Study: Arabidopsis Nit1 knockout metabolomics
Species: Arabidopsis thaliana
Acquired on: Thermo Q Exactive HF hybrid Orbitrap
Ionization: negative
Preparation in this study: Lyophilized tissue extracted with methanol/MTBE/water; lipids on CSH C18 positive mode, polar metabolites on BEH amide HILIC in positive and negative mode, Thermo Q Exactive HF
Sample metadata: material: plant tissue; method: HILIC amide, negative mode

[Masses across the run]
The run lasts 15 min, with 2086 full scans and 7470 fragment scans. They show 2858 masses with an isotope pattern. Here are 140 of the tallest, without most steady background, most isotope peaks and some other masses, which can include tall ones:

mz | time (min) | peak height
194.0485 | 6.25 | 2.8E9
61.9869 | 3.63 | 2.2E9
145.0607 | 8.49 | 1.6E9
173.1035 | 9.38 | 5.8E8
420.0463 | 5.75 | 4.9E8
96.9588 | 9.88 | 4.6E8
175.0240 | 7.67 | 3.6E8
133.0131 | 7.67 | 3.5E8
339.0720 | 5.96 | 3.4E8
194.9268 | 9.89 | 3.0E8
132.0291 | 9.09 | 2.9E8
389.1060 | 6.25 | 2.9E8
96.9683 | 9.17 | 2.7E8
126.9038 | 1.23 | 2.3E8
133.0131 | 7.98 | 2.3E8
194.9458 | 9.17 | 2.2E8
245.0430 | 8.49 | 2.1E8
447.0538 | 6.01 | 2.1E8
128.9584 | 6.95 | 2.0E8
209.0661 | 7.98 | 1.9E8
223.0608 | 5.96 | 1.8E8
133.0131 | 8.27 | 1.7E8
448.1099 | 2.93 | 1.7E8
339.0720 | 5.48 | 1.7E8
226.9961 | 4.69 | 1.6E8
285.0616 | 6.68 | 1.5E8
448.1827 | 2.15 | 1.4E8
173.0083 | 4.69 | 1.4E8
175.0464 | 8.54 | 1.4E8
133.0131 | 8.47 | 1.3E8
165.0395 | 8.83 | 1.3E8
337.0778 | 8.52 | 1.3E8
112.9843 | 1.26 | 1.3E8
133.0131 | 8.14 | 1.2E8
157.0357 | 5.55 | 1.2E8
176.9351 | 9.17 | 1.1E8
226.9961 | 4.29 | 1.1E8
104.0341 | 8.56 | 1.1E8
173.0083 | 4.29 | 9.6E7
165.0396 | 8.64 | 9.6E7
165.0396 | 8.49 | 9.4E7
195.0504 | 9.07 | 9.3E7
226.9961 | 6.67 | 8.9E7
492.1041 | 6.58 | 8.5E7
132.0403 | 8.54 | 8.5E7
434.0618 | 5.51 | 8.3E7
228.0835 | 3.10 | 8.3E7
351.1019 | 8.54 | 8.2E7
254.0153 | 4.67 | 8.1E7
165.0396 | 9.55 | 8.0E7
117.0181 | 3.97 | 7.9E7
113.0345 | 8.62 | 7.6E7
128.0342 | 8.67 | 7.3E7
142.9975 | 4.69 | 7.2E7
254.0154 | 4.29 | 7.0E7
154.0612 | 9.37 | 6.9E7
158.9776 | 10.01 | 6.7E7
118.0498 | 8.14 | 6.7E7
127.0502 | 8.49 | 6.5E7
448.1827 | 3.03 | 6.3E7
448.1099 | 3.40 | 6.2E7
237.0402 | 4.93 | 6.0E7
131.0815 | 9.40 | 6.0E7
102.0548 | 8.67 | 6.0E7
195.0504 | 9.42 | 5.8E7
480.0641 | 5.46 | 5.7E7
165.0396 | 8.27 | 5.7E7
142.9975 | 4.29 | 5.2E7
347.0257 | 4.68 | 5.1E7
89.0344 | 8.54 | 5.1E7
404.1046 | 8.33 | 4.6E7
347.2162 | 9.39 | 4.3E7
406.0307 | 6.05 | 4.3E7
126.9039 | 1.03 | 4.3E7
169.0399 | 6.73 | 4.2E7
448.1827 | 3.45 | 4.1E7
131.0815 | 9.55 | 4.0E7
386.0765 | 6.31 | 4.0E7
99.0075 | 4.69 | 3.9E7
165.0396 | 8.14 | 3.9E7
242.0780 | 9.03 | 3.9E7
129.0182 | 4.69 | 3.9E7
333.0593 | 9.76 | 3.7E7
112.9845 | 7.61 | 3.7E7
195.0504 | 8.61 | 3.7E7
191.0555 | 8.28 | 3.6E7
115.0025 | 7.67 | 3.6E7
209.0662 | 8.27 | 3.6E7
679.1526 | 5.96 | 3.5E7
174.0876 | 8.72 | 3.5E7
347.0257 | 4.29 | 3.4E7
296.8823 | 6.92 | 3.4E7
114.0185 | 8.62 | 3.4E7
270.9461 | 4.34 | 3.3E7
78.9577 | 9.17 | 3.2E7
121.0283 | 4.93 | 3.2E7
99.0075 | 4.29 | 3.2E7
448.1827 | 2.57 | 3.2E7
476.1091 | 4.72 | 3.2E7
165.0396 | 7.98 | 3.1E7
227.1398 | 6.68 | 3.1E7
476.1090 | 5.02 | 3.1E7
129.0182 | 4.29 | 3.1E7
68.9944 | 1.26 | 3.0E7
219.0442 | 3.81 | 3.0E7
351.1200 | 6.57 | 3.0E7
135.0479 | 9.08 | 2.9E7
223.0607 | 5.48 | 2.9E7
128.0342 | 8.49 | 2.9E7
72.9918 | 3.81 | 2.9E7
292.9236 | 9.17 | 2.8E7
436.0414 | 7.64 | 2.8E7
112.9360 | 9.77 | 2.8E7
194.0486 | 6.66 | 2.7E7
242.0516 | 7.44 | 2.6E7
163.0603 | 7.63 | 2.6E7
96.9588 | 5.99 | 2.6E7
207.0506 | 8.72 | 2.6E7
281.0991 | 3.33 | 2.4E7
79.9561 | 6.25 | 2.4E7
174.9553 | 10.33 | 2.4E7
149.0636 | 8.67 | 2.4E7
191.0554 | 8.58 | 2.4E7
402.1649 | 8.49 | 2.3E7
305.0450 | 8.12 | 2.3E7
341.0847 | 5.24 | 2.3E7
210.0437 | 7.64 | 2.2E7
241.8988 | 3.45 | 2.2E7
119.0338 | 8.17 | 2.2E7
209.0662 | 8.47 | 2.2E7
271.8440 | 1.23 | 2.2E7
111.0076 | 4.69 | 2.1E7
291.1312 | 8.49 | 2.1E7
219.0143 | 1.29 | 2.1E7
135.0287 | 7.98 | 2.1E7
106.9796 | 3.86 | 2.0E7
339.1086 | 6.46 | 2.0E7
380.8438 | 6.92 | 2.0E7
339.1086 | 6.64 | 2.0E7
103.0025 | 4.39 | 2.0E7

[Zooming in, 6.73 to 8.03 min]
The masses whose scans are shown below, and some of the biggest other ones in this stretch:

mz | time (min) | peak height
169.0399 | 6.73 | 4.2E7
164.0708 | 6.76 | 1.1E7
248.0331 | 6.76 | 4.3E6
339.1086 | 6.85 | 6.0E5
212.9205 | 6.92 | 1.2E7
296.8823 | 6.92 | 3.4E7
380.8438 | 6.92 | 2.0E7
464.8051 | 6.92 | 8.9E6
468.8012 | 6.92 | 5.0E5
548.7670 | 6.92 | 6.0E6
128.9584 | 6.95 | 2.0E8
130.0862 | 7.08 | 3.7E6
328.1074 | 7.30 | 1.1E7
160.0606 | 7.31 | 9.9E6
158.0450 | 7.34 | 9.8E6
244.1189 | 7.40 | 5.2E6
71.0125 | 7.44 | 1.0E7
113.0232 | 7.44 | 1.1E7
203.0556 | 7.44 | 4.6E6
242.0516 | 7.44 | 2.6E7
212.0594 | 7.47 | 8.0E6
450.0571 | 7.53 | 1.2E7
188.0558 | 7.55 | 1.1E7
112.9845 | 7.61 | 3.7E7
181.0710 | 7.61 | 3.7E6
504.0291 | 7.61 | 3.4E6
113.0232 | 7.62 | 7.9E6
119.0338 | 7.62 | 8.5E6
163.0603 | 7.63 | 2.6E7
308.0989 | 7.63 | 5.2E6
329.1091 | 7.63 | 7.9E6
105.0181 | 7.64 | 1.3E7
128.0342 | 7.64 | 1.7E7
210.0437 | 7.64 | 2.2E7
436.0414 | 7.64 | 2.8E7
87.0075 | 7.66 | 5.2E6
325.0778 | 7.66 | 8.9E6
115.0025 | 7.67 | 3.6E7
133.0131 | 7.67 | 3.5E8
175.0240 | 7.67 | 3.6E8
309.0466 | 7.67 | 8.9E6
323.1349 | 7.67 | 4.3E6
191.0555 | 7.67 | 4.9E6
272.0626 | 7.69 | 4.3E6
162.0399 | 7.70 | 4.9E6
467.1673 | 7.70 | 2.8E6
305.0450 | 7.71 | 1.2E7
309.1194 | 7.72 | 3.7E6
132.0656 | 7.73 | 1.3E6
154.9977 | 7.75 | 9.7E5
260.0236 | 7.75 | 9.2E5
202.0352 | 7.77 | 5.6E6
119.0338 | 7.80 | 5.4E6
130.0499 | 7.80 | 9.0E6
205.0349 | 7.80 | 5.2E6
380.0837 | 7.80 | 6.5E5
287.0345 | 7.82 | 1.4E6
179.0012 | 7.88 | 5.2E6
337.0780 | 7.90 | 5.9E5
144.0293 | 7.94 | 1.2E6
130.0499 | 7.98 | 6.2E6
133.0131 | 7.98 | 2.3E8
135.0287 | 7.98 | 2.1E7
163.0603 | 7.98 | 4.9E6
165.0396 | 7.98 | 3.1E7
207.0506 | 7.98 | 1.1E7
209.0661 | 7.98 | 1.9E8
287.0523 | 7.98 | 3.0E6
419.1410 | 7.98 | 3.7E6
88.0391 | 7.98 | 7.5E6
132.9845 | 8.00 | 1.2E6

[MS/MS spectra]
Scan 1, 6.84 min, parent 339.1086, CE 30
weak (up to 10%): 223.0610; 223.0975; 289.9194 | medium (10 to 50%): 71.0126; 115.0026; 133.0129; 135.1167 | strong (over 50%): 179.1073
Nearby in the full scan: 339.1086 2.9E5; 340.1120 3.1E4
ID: Assigned ions: 179.1073 C11H15O2-, 133.0129 C4H5O5-. Likely formula C16H20O8 ([M-H]-, ion C16H19O8-).

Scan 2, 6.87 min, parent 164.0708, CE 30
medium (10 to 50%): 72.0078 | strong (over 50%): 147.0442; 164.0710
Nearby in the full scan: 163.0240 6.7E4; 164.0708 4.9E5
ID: Assigned ions: 147.0442 C9H7O2-, 72.0078 C2H2NO2-. Likely formula C9H11NO2 ([M-H]-, ion C9H10NO2-).
Candidates for C9H11NO2 [M-H]-, with the chance of each: Phenylalanine, NC(Cc1ccccc1)C(=O)O 0.10; none of these 0.90

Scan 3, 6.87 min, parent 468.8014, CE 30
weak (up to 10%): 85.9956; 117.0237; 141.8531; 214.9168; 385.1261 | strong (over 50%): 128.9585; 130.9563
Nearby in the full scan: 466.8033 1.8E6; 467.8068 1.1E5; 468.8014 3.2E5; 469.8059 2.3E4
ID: Likely inorganic or metal-containing ion. This scan alone may not settle the call.

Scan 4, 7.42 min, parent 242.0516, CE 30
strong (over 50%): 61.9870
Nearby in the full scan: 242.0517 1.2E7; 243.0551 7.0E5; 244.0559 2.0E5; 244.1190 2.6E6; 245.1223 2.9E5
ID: Ion formula probably C6H12NO9-. This scan alone may not settle the call.

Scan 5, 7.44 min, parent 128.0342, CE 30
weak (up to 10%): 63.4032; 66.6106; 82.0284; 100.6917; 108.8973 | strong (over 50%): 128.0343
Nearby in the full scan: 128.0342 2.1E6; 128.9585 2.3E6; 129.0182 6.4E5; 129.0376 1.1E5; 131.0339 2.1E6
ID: Composition C5H6NO3-; not identified further. This scan alone may not settle the call.

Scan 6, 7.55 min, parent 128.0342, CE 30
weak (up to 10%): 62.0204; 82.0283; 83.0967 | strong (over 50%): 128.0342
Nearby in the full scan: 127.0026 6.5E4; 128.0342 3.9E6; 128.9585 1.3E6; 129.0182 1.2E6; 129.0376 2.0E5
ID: Ion formula probably C5H6NO3-. This scan alone may not settle the call.

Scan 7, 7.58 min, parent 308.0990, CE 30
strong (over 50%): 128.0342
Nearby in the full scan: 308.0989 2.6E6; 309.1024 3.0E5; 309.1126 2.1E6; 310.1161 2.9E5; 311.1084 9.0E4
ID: Likely formula C11H19NO9 ([M-H]-, ion C11H18NO9-). This scan alone may not settle the call.
Candidates for C11H19NO9 [M-H]-, with the chance of each: NC(CCC(=O)OC1OC(CO)C(O)C(O)C1O)C(=O)O 0.34; none of these 0.66

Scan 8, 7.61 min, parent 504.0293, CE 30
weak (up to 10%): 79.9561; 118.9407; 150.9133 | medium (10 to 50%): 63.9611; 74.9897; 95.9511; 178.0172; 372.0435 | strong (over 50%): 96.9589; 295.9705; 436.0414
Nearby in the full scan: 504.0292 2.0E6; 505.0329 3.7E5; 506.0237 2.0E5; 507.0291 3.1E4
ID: Ion formula probably C13H23NNaO12S3-. Another ion of the same compound would help confirm this.

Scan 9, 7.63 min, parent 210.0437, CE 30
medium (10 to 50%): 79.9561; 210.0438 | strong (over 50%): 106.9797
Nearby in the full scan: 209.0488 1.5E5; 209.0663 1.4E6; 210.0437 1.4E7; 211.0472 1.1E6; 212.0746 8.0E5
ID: Likely formula C6H13NO5S ([M-H]-, ion C6H12NO5S-). Class: Organic sulfonic acids and derivatives.
Candidates for C6H13NO5S [M-H]-, with the chance of each: O=S(=O)(O)CC[N+]1([O-])CCOCC1 (in silico) 0.12; CCON(CCS(=O)(=O)O)C(C)=O (in silico) 0.03; none of these 0.85

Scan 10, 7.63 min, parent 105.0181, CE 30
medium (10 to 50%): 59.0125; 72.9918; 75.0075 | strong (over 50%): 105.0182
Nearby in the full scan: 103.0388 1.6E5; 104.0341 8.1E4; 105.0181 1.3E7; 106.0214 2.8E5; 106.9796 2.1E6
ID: Ion formula probably C3H5O4-.

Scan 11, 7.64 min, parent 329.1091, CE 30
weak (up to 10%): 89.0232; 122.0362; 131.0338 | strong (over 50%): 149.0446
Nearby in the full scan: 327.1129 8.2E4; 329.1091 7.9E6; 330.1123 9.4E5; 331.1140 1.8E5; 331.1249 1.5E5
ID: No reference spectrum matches. Tentative formulas, best first: C12H17N4O7-, score 0.13. Neutral losses: C6H12O6 to 149.0446. By mass alone: 89.0232 C3H5O3-.

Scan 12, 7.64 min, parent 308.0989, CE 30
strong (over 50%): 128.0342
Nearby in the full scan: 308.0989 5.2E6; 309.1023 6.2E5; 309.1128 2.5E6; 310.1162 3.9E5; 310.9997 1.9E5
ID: Likely formula C11H19NO9 ([M-H]-, ion C11H18NO9-). This scan alone may not settle the call.
Candidates for C11H19NO9 [M-H]-, with the chance of each: NC(CCC(=O)OC1OC(CO)C(O)C(O)C1O)C(=O)O 0.34; none of these 0.66

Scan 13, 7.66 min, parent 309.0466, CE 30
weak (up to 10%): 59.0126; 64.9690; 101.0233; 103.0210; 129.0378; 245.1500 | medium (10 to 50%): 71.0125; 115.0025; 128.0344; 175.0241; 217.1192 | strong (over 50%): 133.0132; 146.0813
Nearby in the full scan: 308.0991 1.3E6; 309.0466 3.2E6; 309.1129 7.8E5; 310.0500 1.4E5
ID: Assigned product ions: 175.0241 C6H7O6-, 133.0132 C4H5O5-, 115.0025 C4H3O4-, 101.0233 C4H5O3-, 71.0125 C3H3O2-, 59.0126 C2H3O2-. Ion formula probably C10H13O11-.

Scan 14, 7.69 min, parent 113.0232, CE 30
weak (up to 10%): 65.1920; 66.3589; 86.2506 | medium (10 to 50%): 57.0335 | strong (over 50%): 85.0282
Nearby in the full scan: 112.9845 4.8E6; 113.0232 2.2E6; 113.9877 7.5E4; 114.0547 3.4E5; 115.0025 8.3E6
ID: Peaks explained: 85.0282 C4H5O2-, 57.0335 C3H5O-. Likely formula C5H6O3 ([M-H]-, ion C5H5O3-). The spectrum may be mixed.
Candidates for C5H6O3 [M-H]-, with the chance of each: CC1=C(O)C(=O)CO1 0.31; 3-hydroxy-2-oxopent-3-enal, CC=C(O)C(=O)C=O 0.05; 5-hydroxy-2-oxopent-3-enal, O=CC(=O)C=CCO 0.04; CC1=COC(O)C1=O (in silico) 0.03; none of these 0.57

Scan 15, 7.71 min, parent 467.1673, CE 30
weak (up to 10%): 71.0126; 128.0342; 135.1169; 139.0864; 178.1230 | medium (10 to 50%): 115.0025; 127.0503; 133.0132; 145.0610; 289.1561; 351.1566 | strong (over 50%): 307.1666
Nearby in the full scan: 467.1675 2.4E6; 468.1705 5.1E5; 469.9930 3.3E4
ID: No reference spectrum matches. No formula scored well. By mass alone: 135.1169 C10H15-, 115.0025 C4H3O4-.

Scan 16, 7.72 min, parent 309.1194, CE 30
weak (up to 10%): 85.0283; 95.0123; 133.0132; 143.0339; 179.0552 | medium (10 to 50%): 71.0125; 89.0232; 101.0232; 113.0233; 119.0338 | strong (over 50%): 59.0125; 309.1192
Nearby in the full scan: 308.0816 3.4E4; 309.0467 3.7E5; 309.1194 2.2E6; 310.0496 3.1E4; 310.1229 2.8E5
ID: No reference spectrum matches. Tentative formulas, best first: C12H21O9-, score 0.89. If right, neutral C12H22O9, [M-H]-. Assuming C12H21O9-: assigned ions: 89.0232 C3H5O3-, 59.0125 C2H3O2-.

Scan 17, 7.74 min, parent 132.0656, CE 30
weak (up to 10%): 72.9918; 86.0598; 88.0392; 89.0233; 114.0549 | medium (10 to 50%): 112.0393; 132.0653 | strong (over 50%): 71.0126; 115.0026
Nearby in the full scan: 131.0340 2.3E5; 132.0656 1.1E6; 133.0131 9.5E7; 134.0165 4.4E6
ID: Peaks explained: 89.0233 C3H5O3-, 86.0598 C4H8NO-, 71.0126 C3H3O2-. Ion formula probably C5H10NO3-.

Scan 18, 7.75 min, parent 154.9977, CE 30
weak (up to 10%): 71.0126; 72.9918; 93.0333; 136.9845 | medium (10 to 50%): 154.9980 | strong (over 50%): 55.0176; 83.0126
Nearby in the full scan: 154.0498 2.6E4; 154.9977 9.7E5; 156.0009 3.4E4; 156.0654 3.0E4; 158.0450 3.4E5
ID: Ion formula probably C6H3O5-. This scan alone may not settle the call.

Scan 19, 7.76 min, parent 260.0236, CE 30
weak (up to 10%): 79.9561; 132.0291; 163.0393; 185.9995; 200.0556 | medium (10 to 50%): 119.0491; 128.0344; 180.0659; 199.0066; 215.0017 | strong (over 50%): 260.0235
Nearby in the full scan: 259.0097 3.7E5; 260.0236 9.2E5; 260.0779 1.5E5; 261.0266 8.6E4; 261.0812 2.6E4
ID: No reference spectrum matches. Tentative formulas, best first: C9H10NO6S-, score 0.85. If right, neutral C9H11NO6S, [M-H]-. Assuming C9H10NO6S-: assigned ions: 199.0066 C8H7O4S-, 180.0659 C9H10NO3-. Neutral losses: SO3 to 180.0659.

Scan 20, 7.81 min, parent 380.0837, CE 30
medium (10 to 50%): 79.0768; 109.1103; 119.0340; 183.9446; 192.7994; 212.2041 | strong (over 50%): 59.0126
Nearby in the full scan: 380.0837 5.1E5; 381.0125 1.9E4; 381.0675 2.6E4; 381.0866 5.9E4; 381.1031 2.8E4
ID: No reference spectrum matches. Tentative formulas, best first: C17H18NO7S-, score 0.10. By mass alone: 59.0126 C2H3O2-.

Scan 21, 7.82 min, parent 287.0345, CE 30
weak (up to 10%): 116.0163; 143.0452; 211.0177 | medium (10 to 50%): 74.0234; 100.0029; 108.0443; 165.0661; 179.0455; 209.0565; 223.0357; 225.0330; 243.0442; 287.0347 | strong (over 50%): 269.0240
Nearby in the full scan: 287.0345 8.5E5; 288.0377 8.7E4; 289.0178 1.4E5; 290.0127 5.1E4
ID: Likely metal adduct ion.

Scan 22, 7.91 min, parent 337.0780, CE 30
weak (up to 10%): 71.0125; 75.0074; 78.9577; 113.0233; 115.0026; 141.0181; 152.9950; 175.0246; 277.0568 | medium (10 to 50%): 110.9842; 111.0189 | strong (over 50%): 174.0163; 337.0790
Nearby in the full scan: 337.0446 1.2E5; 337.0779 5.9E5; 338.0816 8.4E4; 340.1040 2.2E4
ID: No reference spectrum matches. Tentative formulas, best first: C11H18N2O8P-, score 0.12. Neutral losses: C6H10O5 to 175.0246. By mass alone: 115.0026 C4H3O4-, 113.0233 C5H5O3-, 75.0074 C2H3O3-, 71.0125 C3H3O2-.

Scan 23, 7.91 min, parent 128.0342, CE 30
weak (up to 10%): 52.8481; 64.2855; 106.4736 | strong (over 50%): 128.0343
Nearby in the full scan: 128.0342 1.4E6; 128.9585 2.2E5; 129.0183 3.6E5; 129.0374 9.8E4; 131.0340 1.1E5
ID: Composition C5H6NO3-; not identified further. This scan alone may not settle the call.

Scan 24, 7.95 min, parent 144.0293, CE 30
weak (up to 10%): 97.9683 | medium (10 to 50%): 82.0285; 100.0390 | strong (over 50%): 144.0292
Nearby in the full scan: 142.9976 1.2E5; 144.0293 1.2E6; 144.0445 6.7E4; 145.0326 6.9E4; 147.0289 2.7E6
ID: Assigned product ions: 100.0390 C4H6NO2-, 82.0285 C4H4NO-. Likely formula C5H7NO4 ([M-H]-, ion C5H6NO4-).

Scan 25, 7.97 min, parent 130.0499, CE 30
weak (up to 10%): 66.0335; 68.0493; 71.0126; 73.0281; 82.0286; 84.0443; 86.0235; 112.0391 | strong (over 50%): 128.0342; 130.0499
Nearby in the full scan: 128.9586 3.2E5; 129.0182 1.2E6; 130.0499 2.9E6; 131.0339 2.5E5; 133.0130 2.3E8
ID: Fragment formulas: 84.0443 C4H6NO-, 73.0281 C3H5O2-, 71.0126 C3H3O2-, 68.0493 C4H6N-. Composition C5H8NO3-; not identified further.

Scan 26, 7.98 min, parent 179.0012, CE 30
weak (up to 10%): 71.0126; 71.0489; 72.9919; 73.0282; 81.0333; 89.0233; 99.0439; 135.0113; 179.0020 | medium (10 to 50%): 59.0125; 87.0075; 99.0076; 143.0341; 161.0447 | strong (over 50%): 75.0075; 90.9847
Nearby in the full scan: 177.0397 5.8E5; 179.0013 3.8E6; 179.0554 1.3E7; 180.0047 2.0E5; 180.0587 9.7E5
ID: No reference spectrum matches. Tentative formulas, best first: C5H7O5S-, score 0.90. If right, neutral C5H8O5S, [M-H]-. By mass alone: 99.0076 C4H3O3-, 87.0075 C3H3O3-, 75.0075 C2H3O3-, 72.9919 C2HO3-, 59.0125 C2H3O2-. The spectrum may be mixed.

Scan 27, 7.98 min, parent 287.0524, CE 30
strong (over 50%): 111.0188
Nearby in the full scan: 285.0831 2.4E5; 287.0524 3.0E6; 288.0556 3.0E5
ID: Ion formula probably C10H11N2O8-.

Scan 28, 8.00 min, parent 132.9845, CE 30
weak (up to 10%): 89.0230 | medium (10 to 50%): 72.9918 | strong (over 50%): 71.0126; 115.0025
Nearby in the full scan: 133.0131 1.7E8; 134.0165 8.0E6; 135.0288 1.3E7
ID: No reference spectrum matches. No formula scored well. By mass alone: 72.9918 C2HO3-, 71.0126 C3H3O2-. The spectrum may be mixed.

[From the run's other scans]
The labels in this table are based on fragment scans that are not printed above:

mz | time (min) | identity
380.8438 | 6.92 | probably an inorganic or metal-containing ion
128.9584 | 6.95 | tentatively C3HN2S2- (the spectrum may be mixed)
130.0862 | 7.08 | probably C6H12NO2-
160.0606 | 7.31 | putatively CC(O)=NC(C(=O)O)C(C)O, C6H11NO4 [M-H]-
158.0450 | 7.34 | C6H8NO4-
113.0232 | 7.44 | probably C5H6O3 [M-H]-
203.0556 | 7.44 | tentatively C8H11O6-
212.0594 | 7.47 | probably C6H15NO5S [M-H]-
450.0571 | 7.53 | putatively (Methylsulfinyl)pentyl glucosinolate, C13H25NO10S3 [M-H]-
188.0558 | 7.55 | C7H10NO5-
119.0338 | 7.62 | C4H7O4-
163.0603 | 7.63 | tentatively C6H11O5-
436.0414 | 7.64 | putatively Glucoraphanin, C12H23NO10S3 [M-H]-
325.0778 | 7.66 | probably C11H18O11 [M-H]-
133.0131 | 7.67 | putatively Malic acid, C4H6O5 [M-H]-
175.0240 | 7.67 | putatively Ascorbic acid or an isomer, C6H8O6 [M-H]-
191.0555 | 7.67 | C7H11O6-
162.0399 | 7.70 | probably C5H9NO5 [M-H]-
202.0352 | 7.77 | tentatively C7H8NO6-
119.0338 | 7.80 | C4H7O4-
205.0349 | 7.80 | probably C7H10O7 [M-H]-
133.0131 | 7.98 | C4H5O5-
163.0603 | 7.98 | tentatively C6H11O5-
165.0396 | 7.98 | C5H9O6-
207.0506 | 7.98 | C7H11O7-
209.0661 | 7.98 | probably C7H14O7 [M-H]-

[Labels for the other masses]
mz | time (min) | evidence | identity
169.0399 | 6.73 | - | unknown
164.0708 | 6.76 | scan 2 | probably C9H11NO2 [M-H]-
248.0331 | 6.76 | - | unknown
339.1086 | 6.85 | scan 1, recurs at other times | probably C16H20O8 [M-H]- (perhaps background, or a peak's tail)
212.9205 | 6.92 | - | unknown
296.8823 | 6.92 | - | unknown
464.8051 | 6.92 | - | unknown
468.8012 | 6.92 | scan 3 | probably an inorganic or metal-containing ion
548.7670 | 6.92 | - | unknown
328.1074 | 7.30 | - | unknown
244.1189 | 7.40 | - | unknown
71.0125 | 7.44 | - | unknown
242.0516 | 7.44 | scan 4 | tentatively C6H12NO9-
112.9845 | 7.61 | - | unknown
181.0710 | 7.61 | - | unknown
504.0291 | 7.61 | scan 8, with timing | probably [M-H+HCOONa]- of the molecule that gives 436.0414 (putatively Glucoraphanin)
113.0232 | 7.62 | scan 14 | probably C5H6O3 [M-H]- (the spectrum may be mixed)
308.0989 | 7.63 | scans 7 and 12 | probably C11H19NO9 [M-H]-
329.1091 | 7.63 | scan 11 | unknown
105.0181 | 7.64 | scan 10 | tentatively C3H5O4-
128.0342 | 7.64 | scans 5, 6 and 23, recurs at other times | probably C5H6NO3- (perhaps background, or a peak's tail)
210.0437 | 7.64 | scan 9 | probably C6H13NO5S [M-H]-
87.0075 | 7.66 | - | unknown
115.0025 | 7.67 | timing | probably [M-H-H2O]- of the molecule that gives 133.0131 (putatively Malic acid)
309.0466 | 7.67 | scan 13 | tentatively C10H13O11-
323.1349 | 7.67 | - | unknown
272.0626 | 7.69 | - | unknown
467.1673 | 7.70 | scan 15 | unknown
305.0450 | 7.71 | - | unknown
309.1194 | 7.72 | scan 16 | unknown
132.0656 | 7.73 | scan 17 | tentatively C5H10NO3-
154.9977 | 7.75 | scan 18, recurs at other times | tentatively C6H3O5- (perhaps background, or a peak's tail)
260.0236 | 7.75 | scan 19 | unknown
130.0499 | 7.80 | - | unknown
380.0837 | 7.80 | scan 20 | unknown
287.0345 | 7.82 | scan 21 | probably a metal adduct ion
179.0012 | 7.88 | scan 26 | unknown
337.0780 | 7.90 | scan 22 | unknown
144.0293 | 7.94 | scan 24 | probably C5H7NO4 [M-H]-
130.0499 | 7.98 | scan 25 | probably C5H8NO3-
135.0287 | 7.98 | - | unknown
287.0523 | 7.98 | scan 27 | tentatively C10H11N2O8-
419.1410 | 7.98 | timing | probably [2M-H]- of the molecule that gives 209.0661 (C7H14O7)
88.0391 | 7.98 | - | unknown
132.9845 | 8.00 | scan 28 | unknown

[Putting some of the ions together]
- At 7.64 min, 2 masses probably come from one molecule, putatively Glucoraphanin (C12H23NO10S3): 436.0414 [M-H]- and 504.0291 [M-H+HCOONa]-.
- At 7.67 min, 2 masses probably come from one molecule, putatively Malic acid (C4H6O5): 133.0131 [M-H]- and 115.0025 [M-H-H2O]-.
- At 7.98 min, 2 masses probably come from one molecule, C7H14O7: 209.0661 [M-H]- and 419.1410 [2M-H]-.